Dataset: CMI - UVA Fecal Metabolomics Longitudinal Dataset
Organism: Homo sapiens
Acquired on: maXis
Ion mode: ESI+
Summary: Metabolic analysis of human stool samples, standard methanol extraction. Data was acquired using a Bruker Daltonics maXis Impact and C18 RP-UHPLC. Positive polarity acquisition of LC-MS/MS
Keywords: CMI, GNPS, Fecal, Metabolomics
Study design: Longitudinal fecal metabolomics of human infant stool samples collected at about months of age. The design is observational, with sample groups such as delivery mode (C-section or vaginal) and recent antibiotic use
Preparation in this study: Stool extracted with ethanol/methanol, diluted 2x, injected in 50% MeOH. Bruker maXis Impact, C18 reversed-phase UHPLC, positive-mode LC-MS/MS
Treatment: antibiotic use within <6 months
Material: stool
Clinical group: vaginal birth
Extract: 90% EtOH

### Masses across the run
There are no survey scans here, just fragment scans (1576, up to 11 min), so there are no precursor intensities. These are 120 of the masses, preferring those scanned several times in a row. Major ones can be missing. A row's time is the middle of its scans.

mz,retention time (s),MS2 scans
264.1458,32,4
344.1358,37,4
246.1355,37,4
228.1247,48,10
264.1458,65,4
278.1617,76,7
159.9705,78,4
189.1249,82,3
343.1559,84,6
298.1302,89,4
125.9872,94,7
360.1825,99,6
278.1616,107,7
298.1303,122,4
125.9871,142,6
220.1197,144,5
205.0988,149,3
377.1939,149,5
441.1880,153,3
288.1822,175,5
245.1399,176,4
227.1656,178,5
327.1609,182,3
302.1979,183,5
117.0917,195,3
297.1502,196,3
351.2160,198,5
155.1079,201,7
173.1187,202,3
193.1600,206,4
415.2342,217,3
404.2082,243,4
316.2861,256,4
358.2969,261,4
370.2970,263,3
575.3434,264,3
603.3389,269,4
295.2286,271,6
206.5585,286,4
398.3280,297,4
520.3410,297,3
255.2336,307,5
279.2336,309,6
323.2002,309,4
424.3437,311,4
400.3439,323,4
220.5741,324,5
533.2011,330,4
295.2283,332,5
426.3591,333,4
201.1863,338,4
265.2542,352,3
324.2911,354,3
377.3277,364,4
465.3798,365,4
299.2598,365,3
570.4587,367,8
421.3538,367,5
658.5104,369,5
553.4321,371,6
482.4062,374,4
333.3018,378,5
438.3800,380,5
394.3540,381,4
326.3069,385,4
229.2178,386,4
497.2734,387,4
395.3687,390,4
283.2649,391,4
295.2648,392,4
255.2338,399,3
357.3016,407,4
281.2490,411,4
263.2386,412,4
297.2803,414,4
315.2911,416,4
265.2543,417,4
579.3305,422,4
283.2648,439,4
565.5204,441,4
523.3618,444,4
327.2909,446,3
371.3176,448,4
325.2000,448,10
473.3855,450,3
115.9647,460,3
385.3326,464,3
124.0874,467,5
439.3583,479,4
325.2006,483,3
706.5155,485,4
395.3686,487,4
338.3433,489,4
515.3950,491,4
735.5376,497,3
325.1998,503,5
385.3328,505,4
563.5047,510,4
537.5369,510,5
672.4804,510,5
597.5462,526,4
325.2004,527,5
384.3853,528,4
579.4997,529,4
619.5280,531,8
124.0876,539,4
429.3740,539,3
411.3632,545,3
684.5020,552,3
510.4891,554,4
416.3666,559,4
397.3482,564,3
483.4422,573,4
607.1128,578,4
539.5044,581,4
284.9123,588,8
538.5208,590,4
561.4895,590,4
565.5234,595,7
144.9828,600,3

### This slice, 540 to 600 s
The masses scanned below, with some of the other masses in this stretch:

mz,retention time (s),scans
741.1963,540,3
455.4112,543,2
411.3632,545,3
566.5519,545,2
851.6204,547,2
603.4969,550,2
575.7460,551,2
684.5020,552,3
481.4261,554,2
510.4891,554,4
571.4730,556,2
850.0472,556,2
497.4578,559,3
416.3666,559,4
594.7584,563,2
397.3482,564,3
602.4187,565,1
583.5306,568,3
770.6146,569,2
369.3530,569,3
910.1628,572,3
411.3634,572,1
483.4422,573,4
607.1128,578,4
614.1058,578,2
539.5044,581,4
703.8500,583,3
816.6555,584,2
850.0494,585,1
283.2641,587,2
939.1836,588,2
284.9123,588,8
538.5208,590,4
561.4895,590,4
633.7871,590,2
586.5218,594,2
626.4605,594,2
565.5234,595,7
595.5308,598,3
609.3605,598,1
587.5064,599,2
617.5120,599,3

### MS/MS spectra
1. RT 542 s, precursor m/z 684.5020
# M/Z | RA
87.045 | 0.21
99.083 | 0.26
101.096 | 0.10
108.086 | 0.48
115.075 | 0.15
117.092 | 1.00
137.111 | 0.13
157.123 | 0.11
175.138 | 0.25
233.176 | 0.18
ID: Fragments with one fitting formula: 117.092 C6H13O2+.

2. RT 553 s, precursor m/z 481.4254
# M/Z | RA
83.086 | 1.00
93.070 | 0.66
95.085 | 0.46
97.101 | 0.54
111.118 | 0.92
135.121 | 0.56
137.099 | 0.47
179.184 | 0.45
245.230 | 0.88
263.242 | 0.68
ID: Fragments with one fitting formula: 111.118 C8H15+, 97.101 C7H13+, 95.085 C7H11+, 93.070 C7H9+, 83.086 C6H11+.

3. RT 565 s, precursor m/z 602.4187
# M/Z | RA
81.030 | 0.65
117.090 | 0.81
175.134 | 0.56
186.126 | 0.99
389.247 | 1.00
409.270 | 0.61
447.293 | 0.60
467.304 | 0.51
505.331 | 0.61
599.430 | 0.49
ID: No confident match or formula.

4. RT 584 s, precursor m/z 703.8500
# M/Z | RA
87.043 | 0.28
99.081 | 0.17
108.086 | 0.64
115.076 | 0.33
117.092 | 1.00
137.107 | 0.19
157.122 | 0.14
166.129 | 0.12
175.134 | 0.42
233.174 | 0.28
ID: Fragments with one fitting formula: 117.092 C6H13O2+, 115.076 C6H11O2+, 99.081 C6H11O+.

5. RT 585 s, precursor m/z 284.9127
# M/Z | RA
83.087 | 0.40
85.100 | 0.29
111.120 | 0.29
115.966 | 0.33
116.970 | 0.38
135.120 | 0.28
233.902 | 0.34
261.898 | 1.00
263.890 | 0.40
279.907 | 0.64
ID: Reads as inorganic or metal-containing ion. This scan alone may not settle the call. Estimated probability 0.78.

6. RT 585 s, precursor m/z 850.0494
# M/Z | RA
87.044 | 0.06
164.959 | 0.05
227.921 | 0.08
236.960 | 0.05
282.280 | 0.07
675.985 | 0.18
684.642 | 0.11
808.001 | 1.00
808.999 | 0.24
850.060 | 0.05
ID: Neutral losses: C3H6 to 808.001. Fragments with one fitting formula: 87.044 C4H7O2+.

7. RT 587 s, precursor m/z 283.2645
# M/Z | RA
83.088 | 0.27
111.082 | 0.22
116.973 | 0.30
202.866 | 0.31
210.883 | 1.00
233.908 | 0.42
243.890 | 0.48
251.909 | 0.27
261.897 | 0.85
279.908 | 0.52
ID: Best ion formula, uncertain: C18H35O2+. Some main peaks are unassigned, so the spectrum may be mixed.

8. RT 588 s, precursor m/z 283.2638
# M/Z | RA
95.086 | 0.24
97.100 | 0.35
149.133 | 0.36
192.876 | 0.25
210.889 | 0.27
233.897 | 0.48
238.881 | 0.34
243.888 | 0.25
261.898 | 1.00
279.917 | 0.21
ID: Fragments with one fitting formula: 95.086 C7H11+.

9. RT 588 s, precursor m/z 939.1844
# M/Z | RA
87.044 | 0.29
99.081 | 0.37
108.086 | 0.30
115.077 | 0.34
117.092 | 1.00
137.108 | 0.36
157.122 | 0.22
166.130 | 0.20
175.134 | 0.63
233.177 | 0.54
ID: Fragments with one fitting formula: 137.108 C8H13N2+, 117.092 C6H13O2+, 99.081 C6H11O+, 87.044 C4H7O2+.

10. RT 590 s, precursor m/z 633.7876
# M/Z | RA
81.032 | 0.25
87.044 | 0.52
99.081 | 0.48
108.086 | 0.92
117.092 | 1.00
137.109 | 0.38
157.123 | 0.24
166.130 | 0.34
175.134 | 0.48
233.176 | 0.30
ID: Fragments with one fitting formula: 117.092 C6H13O2+, 99.081 C6H11O+, 87.044 C4H7O2+.

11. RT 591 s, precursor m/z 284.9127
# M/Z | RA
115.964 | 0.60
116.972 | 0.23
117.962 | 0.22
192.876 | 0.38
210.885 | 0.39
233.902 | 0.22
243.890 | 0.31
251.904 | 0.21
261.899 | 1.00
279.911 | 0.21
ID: Reads as inorganic or metal-containing ion. Estimated probability 0.65.

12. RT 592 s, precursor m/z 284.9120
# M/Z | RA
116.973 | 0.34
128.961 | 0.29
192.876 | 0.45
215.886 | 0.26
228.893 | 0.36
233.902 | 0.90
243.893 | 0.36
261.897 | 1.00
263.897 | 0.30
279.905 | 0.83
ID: Reads as inorganic or metal-containing ion. Estimated probability 0.65.

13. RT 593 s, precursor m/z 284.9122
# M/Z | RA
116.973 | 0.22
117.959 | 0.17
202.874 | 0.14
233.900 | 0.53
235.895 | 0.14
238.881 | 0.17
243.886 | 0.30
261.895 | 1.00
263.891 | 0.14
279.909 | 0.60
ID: Reads as inorganic or metal-containing ion. Estimated probability 0.65.

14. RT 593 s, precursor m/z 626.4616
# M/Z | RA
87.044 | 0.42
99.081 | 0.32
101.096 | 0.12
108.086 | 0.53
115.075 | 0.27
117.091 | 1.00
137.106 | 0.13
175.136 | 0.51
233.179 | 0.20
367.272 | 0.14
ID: Fragments with one fitting formula: 87.044 C4H7O2+.

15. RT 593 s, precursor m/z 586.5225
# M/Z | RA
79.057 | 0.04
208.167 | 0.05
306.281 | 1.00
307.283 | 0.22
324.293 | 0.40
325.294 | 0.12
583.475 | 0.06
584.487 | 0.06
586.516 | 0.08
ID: Best ion formula, uncertain: C38H68NO3+. This scan alone may not settle the call. Estimated probability 0.75.
Peak formulas, by exact mass:
586.516 C38H68NO3+ precursor
306.281 C20H36NO+

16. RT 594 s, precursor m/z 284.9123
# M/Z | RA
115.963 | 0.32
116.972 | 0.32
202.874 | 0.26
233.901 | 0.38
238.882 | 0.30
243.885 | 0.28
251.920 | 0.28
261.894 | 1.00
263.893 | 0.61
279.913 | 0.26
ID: Reads as inorganic or metal-containing ion. Estimated probability 0.65.

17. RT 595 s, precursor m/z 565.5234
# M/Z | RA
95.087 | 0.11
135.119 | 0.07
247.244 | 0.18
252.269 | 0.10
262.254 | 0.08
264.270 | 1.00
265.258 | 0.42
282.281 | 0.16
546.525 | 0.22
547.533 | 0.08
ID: Composition C36H69O4+; not identified further. This scan alone may not settle the call. Some main peaks are unassigned, so the spectrum may be mixed.

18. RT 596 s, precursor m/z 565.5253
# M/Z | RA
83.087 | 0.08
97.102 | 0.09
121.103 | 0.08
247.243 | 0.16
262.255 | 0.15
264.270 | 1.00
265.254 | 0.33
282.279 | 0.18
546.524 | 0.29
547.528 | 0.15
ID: Fragments with one fitting formula: 97.102 C7H13+, 83.087 C6H11+.

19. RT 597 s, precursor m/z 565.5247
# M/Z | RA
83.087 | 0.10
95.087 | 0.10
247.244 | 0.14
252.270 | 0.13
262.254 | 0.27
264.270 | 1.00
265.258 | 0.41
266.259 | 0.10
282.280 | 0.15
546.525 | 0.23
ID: Composition C36H69O4+; not identified further. This scan alone may not settle the call. Some main peaks are unassigned, so the spectrum may be mixed.

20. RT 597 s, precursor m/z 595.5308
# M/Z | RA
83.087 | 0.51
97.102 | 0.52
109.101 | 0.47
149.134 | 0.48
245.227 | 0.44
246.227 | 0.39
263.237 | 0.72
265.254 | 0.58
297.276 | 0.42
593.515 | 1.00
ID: Best ion formula, uncertain: C37H71O5+.

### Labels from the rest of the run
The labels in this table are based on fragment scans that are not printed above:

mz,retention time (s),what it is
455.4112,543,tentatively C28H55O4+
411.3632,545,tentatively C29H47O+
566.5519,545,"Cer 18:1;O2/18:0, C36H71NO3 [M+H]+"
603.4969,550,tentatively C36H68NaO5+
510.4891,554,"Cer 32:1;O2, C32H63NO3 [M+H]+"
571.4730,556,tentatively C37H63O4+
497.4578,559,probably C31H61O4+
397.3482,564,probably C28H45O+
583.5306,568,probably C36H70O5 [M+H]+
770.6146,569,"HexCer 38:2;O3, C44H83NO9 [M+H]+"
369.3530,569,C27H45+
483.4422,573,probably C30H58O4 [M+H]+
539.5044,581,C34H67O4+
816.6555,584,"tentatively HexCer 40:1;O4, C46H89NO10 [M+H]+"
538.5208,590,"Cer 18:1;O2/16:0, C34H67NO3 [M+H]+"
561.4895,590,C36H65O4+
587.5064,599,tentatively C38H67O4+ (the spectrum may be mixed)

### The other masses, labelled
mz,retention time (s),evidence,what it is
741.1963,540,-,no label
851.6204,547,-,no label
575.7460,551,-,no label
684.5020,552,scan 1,no label
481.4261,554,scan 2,no label
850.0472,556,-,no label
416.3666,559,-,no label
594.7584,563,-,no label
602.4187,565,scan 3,no label
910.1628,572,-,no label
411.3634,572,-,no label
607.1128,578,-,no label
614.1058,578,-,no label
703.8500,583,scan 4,no label
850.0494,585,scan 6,no label
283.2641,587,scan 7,tentatively C18H35O2+ (the spectrum may be mixed)
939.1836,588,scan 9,no label
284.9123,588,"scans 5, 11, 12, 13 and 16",probably an inorganic or metal-containing ion
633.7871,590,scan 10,no label
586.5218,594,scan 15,tentatively C38H68NO3+
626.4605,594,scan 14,no label
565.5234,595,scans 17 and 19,probably C36H69O4+ (the spectrum may be mixed)
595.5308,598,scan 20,tentatively C37H71O5+
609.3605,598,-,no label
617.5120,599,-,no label